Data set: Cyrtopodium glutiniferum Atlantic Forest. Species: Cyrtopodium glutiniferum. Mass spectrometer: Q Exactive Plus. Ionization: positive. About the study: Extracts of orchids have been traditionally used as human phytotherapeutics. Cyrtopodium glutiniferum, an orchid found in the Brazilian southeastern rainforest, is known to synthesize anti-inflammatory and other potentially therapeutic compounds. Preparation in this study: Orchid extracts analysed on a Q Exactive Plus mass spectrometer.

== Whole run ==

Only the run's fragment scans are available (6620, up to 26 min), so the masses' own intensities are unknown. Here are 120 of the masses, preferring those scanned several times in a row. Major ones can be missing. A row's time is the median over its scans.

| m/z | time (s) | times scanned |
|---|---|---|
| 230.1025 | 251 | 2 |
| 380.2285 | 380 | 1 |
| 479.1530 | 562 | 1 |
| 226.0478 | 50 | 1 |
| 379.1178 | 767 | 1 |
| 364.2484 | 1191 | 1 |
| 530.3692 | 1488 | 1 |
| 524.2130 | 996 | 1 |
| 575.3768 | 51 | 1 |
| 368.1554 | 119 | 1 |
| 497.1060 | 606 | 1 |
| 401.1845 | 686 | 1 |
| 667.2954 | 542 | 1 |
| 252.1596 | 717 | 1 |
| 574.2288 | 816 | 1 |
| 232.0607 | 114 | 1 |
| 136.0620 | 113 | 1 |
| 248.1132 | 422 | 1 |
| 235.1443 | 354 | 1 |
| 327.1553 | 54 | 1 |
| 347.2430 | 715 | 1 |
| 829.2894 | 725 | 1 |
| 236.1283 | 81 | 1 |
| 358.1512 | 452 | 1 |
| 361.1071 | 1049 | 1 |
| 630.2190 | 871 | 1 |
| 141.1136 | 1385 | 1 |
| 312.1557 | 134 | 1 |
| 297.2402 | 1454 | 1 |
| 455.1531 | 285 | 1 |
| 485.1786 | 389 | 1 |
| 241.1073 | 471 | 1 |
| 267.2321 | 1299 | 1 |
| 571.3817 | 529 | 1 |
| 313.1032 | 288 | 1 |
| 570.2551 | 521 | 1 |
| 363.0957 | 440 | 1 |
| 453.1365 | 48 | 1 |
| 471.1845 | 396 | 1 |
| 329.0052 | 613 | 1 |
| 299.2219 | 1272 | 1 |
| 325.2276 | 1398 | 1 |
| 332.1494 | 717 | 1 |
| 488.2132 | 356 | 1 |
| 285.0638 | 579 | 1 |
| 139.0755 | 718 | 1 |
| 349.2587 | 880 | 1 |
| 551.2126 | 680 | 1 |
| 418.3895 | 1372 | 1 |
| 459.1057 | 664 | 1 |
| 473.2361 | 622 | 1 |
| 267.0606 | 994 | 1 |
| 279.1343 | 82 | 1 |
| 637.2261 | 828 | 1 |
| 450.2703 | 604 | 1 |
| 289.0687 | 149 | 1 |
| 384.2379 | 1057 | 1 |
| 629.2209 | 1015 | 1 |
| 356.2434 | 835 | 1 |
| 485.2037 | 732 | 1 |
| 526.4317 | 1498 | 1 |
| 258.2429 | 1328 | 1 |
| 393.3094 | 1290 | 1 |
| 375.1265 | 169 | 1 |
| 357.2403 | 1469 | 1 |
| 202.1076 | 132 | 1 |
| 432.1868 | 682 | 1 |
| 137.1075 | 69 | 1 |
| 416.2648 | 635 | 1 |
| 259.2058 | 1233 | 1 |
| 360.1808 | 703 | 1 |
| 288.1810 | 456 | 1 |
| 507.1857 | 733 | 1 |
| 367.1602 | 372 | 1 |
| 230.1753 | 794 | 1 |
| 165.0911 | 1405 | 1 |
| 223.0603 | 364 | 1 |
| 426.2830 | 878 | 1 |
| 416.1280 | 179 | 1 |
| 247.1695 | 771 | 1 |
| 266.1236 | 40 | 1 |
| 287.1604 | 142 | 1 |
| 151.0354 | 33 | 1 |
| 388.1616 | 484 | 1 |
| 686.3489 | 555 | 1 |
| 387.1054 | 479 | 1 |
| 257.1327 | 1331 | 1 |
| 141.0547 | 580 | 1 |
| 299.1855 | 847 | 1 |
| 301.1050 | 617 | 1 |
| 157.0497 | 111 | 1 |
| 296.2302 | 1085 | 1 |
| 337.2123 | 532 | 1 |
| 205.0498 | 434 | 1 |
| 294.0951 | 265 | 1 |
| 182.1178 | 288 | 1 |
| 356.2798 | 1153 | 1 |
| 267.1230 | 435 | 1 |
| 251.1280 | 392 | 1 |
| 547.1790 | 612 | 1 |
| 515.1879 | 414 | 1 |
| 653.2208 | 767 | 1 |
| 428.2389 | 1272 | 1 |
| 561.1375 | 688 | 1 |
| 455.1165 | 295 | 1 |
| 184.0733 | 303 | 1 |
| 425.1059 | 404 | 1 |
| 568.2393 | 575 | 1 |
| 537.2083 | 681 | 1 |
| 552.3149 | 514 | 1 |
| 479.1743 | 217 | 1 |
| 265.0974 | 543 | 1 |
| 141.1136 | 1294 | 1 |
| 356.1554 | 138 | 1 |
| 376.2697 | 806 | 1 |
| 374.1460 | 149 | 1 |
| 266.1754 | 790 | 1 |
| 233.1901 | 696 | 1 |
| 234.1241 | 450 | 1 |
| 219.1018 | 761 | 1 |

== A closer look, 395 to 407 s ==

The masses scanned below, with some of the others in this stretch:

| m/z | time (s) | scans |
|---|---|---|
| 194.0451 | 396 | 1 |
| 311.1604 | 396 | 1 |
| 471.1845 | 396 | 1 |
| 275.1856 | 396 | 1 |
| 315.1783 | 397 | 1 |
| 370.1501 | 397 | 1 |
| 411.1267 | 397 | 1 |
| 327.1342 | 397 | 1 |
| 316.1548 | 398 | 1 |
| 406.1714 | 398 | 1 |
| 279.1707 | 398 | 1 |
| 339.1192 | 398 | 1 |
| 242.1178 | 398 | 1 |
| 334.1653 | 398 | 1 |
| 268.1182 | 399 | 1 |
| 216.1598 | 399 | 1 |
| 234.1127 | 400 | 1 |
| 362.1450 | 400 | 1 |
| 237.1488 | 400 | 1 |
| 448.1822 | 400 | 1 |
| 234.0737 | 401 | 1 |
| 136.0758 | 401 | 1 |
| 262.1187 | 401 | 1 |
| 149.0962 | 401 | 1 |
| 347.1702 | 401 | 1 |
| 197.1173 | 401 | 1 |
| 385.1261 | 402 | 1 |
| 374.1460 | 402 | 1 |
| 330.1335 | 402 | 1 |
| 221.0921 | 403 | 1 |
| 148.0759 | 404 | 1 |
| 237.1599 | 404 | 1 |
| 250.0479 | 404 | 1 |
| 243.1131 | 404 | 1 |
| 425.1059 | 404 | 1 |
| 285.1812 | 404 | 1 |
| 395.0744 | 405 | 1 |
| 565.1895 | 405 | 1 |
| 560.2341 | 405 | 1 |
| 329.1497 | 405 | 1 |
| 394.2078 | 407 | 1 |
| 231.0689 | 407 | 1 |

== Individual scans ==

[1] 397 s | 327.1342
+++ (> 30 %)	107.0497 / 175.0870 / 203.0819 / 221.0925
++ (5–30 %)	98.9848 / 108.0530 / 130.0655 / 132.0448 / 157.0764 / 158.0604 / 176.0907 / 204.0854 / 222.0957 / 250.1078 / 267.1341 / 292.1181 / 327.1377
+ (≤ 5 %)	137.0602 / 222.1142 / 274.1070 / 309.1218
Ion C18H19N2O4+, likely [M+H]+ of C18H18N2O4; structure open. (p = 0.97).
Peaks:
  m/z 107.0497 C7H7O+
  m/z 130.0655 C9H8N+
  m/z 132.0448 C8H6NO+
  m/z 137.0602 C8H9O2+
  m/z 157.0764 C10H9N2+
  m/z 158.0604 C10H8NO+
  m/z 175.0870 C10H11N2O+
  m/z 203.0819 C11H11N2O2+
  m/z 221.0925 C11H13N2O3+
  m/z 250.1078 C13H16NO4+
  m/z 327.1377 precursor

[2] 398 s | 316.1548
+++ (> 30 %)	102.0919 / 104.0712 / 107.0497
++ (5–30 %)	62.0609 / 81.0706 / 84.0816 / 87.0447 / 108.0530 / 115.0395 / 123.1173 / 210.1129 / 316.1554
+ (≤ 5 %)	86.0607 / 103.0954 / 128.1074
Ion formula C18H22NO4+; adduct and structure open. (p = 0.99).
Peaks:
  m/z 62.0609 C2H8NO+
  m/z 81.0706 C6H9+
  m/z 84.0816 C5H10N+
  m/z 86.0607 C4H8NO+
  m/z 87.0447 C4H7O2+
  m/z 102.0919 C5H12NO+
  m/z 104.0712 C4H10NO2+
  m/z 107.0497 C7H7O+
  m/z 115.0395 C5H7O3+
  m/z 123.1173 C9H15+
  m/z 210.1129 C11H16NO3+
  m/z 316.1554 precursor

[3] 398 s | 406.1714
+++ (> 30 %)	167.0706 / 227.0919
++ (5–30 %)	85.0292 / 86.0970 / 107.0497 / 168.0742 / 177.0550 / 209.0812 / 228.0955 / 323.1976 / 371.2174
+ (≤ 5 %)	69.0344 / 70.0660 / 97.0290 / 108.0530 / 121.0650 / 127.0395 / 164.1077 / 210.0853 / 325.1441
Ion formula C17H28NO10+; adduct and structure open. (p = 1.00).
Peaks:
  m/z 85.0292 C4H5O2+
  m/z 107.0497 C7H7O+
  m/z 164.1077 C10H14NO+
  m/z 167.0706 C9H11O3+
  m/z 177.0550 C10H9O3+
  m/z 209.0812 C11H13O4+
  m/z 227.0919 C11H15O5+

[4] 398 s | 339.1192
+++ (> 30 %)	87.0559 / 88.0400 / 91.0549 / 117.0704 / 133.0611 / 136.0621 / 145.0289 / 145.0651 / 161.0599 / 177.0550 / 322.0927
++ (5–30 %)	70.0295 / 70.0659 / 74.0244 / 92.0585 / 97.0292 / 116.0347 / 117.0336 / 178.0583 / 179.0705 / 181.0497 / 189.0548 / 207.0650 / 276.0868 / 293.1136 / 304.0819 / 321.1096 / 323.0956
Ion C15H19N2O7+, likely [M+H]+ of C15H18N2O7; structure open. (p = 0.98).
Peaks:
  m/z 70.0295 C3H4NO+
  m/z 70.0659 C4H8N+
  m/z 74.0244 C2H4NO2+
  m/z 87.0559 C3H7N2O+
  m/z 88.0400 C3H6NO2+
  m/z 91.0549 C7H7+
  m/z 97.0292 C5H5O2+
  m/z 116.0347 C4H6NO3+
  m/z 117.0336 C8H5O+
  m/z 117.0704 C9H9+
  m/z 133.0611 C4H9N2O3+
  m/z 145.0289 C9H5O2+
  m/z 145.0651 C10H9O+
  m/z 161.0599 C10H9O2+
  m/z 177.0550 C10H9O3+
  m/z 179.0705 C10H11O3+
  m/z 181.0497 C9H9O4+
  m/z 189.0548 C11H9O3+
  m/z 207.0650 C11H11O4+
  m/z 293.1136 C14H17N2O5+
  m/z 304.0819 C15H14NO6+
  m/z 321.1096 C15H17N2O6+
  m/z 322.0927 C15H16NO7+

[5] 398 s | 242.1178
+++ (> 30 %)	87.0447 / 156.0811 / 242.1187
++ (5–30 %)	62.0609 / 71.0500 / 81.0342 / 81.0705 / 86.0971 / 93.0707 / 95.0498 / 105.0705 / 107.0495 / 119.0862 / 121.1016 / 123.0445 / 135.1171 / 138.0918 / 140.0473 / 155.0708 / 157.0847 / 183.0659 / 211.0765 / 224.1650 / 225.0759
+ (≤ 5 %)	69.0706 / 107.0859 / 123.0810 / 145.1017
Ion C15H16NO2+, likely [M]+ of C15H16NO2; structure open. (p = 0.72).
Peaks:
  m/z 62.0609 C2H8NO+
  m/z 69.0706 C5H9+
  m/z 71.0500 C4H7O+
  m/z 81.0342 C5H5O+
  m/z 81.0705 C6H9+
  m/z 87.0447 C4H7O2+
  m/z 93.0707 C7H9+
  m/z 95.0498 C6H7O+
  m/z 105.0705 C8H9+
  m/z 107.0495 C7H7O+
  m/z 107.0859 C8H11+
  m/z 119.0862 C9H11+
  m/z 121.1016 C9H13+
  m/z 123.0445 C7H7O2+
  m/z 123.0810 C8H11O+
  m/z 138.0918 C8H12NO+
  m/z 145.1017 C11H13+
  m/z 156.0811 C11H10N+
  m/z 211.0765 C14H11O2+
  m/z 242.1187 precursor

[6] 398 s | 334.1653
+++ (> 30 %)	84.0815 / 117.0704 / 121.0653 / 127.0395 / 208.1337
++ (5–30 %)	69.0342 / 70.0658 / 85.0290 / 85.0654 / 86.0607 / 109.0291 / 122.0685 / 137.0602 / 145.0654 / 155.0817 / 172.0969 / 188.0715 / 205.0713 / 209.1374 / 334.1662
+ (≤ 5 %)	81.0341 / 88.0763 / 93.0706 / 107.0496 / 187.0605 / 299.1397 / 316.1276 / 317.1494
Ion formula C18H24NO5+; adduct and structure open. (p = 0.99).
Peaks:
  m/z 69.0342 C4H5O+
  m/z 70.0658 C4H8N+
  m/z 84.0815 C5H10N+
  m/z 85.0290 C4H5O2+
  m/z 85.0654 C5H9O+
  m/z 86.0607 C4H8NO+
  m/z 88.0763 C4H10NO+
  m/z 93.0706 C7H9+
  m/z 109.0291 C6H5O2+
  m/z 117.0704 C9H9+
  m/z 121.0653 C8H9O+
  m/z 127.0395 C6H7O3+
  m/z 137.0602 C8H9O2+
  m/z 145.0654 C10H9O+
  m/z 172.0969 C8H14NO3+
  m/z 187.0605 C8H11O5+
  m/z 188.0715 C11H10NO2+
  m/z 208.1337 C12H18NO2+
  m/z 334.1662 precursor

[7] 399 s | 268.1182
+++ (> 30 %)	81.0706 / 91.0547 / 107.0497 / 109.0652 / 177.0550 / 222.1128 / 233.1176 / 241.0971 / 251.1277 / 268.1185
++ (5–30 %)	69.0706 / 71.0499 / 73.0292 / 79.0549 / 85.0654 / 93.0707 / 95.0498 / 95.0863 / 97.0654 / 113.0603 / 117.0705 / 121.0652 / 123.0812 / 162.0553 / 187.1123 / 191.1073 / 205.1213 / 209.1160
Ion C13H18NO5+, likely [M+H]+ of C13H17NO5; structure open. (p = 0.74).
Peaks:
  m/z 69.0706 C5H9+
  m/z 71.0499 C4H7O+
  m/z 73.0292 C3H5O2+
  m/z 79.0549 C6H7+
  m/z 81.0706 C6H9+
  m/z 85.0654 C5H9O+
  m/z 91.0547 C7H7+
  m/z 93.0707 C7H9+
  m/z 95.0498 C6H7O+
  m/z 95.0863 C7H11+
  m/z 97.0654 C6H9O+
  m/z 107.0497 C7H7O+
  m/z 109.0652 C7H9O+
  m/z 113.0603 C6H9O2+
  m/z 117.0705 C9H9+
  m/z 121.0652 C8H9O+
  m/z 123.0812 C8H11O+
  m/z 162.0553 C9H8NO2+
  m/z 177.0550 C10H9O3+
  m/z 191.1073 C12H15O2+
  m/z 222.1128 C12H16NO3+
  m/z 268.1185 precursor

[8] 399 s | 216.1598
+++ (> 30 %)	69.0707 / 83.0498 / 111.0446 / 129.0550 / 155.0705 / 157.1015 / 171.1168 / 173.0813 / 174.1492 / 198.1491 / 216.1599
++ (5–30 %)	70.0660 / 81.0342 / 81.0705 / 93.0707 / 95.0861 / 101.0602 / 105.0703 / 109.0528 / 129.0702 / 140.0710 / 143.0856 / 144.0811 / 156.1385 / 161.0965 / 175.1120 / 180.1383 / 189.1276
Ion formula probably C11H22NO3+. (p = 0.83).
Peaks:
  m/z 69.0707 C5H9+
  m/z 81.0342 C5H5O+
  m/z 81.0705 C6H9+
  m/z 83.0498 C5H7O+
  m/z 93.0707 C7H9+
  m/z 95.0861 C7H11+
  m/z 101.0602 C5H9O2+
  m/z 105.0703 C8H9+
  m/z 111.0446 C6H7O2+
  m/z 129.0550 C6H9O3+
  m/z 156.1385 C9H18NO+
  m/z 174.1492 C9H20NO2+
  m/z 180.1383 C11H18NO+
  m/z 198.1491 C11H20NO2+
  m/z 216.1599 precursor

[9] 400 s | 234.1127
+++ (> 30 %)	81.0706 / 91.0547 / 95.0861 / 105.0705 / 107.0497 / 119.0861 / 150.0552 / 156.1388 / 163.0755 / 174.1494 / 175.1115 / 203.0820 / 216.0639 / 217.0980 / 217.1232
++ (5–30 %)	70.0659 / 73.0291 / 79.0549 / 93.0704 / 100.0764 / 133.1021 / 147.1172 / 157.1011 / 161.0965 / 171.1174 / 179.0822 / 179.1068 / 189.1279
Ion formula probably C13H16NO3+. (p = 0.88).
Peaks:
  m/z 70.0659 C4H8N+
  m/z 73.0291 C3H5O2+
  m/z 79.0549 C6H7+
  m/z 81.0706 C6H9+
  m/z 91.0547 C7H7+
  m/z 93.0704 C7H9+
  m/z 95.0861 C7H11+
  m/z 100.0764 C5H10NO+
  m/z 105.0705 C8H9+
  m/z 107.0497 C7H7O+
  m/z 119.0861 C9H11+
  m/z 133.1021 C10H13+
  m/z 147.1172 C11H15+
  m/z 150.0552 C8H8NO2+
  m/z 157.1011 C12H13+
  m/z 161.0965 C11H13O+
  m/z 163.0755 C10H11O2+
  m/z 179.1068 C11H15O2+

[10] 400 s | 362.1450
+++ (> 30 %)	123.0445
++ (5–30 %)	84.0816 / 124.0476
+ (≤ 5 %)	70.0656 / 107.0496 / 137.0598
Ion C15H24NO9+, likely [M+NH4]+ of C15H20O9; structure open. (p = 0.89). Class: Organooxygen compounds.
Peaks:
  m/z 107.0496 C7H7O+
  m/z 123.0445 C7H7O2+

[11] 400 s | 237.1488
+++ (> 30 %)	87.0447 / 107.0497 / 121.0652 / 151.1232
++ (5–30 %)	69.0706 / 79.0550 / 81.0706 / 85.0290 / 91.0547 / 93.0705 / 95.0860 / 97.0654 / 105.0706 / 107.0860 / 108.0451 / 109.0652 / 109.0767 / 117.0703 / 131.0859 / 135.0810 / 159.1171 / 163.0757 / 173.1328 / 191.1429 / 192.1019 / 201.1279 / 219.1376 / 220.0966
Ion formula C14H21O3+; adduct and structure open. (p = 1.00).
Peaks:
  m/z 69.0706 C5H9+
  m/z 79.0550 C6H7+
  m/z 81.0706 C6H9+
  m/z 85.0290 C4H5O2+
  m/z 87.0447 C4H7O2+
  m/z 91.0547 C7H7+
  m/z 93.0705 C7H9+
  m/z 95.0860 C7H11+
  m/z 97.0654 C6H9O+
  m/z 105.0706 C8H9+
  m/z 107.0497 C7H7O+
  m/z 107.0860 C8H11+
  m/z 109.0652 C7H9O+
  m/z 117.0703 C9H9+
  m/z 121.0652 C8H9O+
  m/z 131.0859 C10H11+
  m/z 135.0810 C9H11O+
  m/z 159.1171 C12H15+
  m/z 163.0757 C10H11O2+
  m/z 173.1328 C13H17+
  m/z 191.1429 C13H19O+
  m/z 201.1279 C14H17O+

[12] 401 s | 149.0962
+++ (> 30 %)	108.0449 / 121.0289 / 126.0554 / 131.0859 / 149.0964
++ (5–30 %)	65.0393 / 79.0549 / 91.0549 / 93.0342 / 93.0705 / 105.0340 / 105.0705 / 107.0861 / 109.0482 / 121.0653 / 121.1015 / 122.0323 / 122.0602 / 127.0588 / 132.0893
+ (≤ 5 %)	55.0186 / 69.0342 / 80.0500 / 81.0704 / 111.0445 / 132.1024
Ion formula C10H13O+; adduct and structure open.

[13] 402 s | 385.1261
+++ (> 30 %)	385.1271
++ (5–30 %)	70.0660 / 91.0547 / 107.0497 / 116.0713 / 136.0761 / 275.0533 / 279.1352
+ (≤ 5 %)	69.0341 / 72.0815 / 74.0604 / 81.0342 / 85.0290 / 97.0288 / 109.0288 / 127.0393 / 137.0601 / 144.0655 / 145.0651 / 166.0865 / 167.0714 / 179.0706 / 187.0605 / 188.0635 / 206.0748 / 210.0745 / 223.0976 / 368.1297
Fragments with one fitting formula: 167.0714 C9H11O3+, 145.0651 C10H9O+, 136.0761 C8H10NO+, 127.0393 C6H7O3+, 116.0713 C5H10NO2+, 109.0288 C6H5O2+, 107.0497 C7H7O+, 97.0288 C5H5O2+, 91.0547 C7H7+, 85.0290 C4H5O2+, 81.0342 C5H5O+, 74.0604 C3H8NO+, 72.0815 C4H10N+, 69.0341 C4H5O+. Commonly read as 136.0761 (tyrosine immonium), 91.0547 (benzyl or tropylium), though other structures fit.

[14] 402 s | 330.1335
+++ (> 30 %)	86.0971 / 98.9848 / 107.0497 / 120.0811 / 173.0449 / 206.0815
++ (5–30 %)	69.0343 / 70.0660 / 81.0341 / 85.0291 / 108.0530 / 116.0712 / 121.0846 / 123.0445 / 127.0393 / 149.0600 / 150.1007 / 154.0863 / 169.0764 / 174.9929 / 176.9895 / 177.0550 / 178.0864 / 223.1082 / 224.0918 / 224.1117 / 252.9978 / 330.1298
Fragments with one fitting formula: 173.0449 C7H9O5+, 127.0393 C6H7O3+, 123.0445 C7H7O2+, 120.0811 C8H10N+, 116.0712 C5H10NO2+, 107.0497 C7H7O+, 86.0971 C5H12N+, 85.0291 C4H5O2+, 81.0341 C5H5O+. Commonly read as 120.0811 (phenylalanine immonium), 86.0971 (leucine or isoleucine immonium), though other structures fit.

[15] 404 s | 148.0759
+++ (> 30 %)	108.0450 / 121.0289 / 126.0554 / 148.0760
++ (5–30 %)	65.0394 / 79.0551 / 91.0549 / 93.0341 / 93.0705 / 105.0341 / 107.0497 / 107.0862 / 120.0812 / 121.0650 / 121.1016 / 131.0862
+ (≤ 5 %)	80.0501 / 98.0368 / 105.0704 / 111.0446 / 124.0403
Ion formula C9H10NO+; adduct and structure open. May be an in-source fragment. (p = 0.97).
Peaks:
  m/z 65.0394 C5H5+
  m/z 79.0551 C6H7+
  m/z 91.0549 C7H7+
  m/z 93.0341 C6H5O+
  m/z 93.0705 C7H9+
  m/z 105.0341 C7H5O+
  m/z 105.0704 C8H9+
  m/z 107.0497 C7H7O+
  m/z 108.0450 C6H6NO+
  m/z 120.0812 C8H10N+
  m/z 121.0650 C8H9O+
  m/z 148.0760 precursor

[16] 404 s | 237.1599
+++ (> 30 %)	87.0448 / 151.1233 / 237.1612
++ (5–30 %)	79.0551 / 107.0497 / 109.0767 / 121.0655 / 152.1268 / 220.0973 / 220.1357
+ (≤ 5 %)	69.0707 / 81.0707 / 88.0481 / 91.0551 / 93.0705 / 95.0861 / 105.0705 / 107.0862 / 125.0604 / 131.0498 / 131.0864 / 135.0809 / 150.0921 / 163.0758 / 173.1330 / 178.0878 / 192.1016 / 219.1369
Ion formula probably C13H21N2O2+. (p = 0.88).
Peaks:
  m/z 79.0551 C6H7+
  m/z 81.0707 C6H9+
  m/z 87.0448 C4H7O2+
  m/z 93.0705 C7H9+
  m/z 105.0705 C8H9+
  m/z 107.0497 C7H7O+
  m/z 109.0767 C6H9N2+
  m/z 121.0655 C8H9O+
  m/z 135.0809 C9H11O+
  m/z 151.1233 C9H15N2+
  m/z 163.0758 C10H11O2+
  m/z 237.1612 precursor

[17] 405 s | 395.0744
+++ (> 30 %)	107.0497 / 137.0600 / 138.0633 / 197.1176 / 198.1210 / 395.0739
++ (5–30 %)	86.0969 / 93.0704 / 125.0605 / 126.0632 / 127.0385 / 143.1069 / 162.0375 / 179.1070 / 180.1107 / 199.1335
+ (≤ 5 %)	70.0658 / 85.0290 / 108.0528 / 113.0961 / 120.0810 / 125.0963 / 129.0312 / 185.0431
Ion formula probably C16H20KO9+. This ion alone may not settle the call. (p = 0.71).
Peaks:
  m/z 85.0290 C4H5O2+
  m/z 93.0704 C7H9+
  m/z 107.0497 C7H7O+
  m/z 125.0605 C7H9O2+
  m/z 125.0963 C8H13O+
  m/z 127.0385 C6H7O3+
  m/z 137.0600 C8H9O2+
  m/z 143.1069 C8H15O2+
  m/z 179.1070 C11H15O2+
  m/z 197.1176 C11H17O3+
  m/z 395.0739 precursor

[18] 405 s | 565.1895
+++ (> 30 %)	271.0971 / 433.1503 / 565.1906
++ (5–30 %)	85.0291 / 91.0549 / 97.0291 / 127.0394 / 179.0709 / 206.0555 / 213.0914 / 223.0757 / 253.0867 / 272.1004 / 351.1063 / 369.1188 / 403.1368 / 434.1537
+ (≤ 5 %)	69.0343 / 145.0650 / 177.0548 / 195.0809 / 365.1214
Ion C25H34NaO13+, likely [M+Na]+ of C25H34O13; structure open. (p = 0.79).
Peaks:
  m/z 69.0343 C4H5O+
  m/z 85.0291 C4H5O2+
  m/z 91.0549 C7H7+
  m/z 97.0291 C5H5O2+
  m/z 127.0394 C6H7O3+
  m/z 179.0709 C10H11O3+
  m/z 206.0555 C9H11NaO4+•
  m/z 213.0914 C14H13O2+
  m/z 223.0757 C15H11O2+
  m/z 253.0867 C16H13O3+
  m/z 271.0971 C16H15O4+
  m/z 351.1063 C15H20NaO8+
  m/z 365.1214 C16H22NaO8+
  m/z 369.1188 C17H21O9+
  m/z 403.1368 C19H24NaO8+
  m/z 433.1503 C22H25O9+
  m/z 565.1906 precursor

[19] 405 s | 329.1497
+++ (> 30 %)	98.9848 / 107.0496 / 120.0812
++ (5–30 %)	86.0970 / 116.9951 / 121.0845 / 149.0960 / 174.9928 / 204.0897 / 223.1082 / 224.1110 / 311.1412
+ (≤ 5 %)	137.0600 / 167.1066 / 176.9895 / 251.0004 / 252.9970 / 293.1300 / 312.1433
Mass differences fit H2O to 311.1412. Fragments with one fitting formula: 120.0812 C8H10N+, 107.0496 C7H7O+, 86.0970 C5H12N+. Commonly read as 120.0812 (phenylalanine immonium), though other structures fit.

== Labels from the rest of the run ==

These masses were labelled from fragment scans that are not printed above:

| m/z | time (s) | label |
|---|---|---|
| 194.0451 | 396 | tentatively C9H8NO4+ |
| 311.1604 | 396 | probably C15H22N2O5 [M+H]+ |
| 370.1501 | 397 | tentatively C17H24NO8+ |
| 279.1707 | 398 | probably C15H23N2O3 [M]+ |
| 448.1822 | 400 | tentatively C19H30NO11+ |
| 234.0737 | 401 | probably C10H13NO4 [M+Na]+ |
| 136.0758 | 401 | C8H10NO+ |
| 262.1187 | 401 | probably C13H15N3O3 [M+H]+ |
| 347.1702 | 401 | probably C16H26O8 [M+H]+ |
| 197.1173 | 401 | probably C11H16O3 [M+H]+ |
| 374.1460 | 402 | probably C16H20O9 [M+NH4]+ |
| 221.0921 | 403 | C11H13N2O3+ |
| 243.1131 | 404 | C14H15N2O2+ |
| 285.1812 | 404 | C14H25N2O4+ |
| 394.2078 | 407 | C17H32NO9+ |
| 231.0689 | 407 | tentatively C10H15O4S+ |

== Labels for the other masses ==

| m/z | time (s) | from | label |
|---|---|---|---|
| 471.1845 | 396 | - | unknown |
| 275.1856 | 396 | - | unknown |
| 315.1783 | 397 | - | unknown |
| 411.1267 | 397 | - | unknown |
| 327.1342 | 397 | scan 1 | probably C18H18N2O4 [M+H]+ |
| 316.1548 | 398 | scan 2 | C18H22NO4+ |
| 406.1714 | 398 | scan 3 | C17H28NO10+ |
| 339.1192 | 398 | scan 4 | probably C15H18N2O7 [M+H]+ |
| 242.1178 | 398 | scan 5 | probably C15H16NO2 [M]+ |
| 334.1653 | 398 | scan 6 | C18H24NO5+ |
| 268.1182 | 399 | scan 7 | probably C13H17NO5 [M+H]+ |
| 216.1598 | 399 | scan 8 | tentatively C11H22NO3+ |
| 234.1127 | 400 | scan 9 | tentatively C13H16NO3+ |
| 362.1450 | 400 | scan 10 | probably C15H20O9 [M+NH4]+ |
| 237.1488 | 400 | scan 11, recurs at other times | C14H21O3+ (perhaps background, or a peak's tail) |
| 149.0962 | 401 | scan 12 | probably C10H13O+ |
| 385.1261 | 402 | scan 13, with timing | probably [M+K]+ of the molecule that gives 347.1702 (C16H26O8) |
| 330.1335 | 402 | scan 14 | unknown |
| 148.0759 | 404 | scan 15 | C9H10NO+ |
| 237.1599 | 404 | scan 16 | tentatively C13H21N2O2+ |
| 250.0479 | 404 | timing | probably [M+K]+ of the molecule that gives 234.0737 (C10H13NO4) |
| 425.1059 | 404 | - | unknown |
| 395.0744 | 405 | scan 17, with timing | probably [M+K]+ of the molecule that gives 374.1460 (C16H20O9) |
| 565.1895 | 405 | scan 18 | probably C25H34O13 [M+Na]+ |
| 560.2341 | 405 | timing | probably [M+NH4]+ of the molecule that gives 565.1895 (C25H34O13) |
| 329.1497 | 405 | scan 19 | unknown |

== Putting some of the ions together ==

- At 401 s, 2 masses probably come from one molecule, C10H13NO4: 234.0737 [M+Na]+ and 250.0479 [M+K]+.
- At 401 s, 2 masses probably come from one molecule, C16H26O8: 347.1702 [M+H]+ and 385.1261 [M+K]+.
- At 402 s, 2 masses probably come from one molecule, C16H20O9: 374.1460 [M+NH4]+ and 395.0744 [M+K]+.
- At 405 s, 2 masses probably come from one molecule, C25H34O13: 565.1895 [M+Na]+ and 560.2341 [M+NH4]+.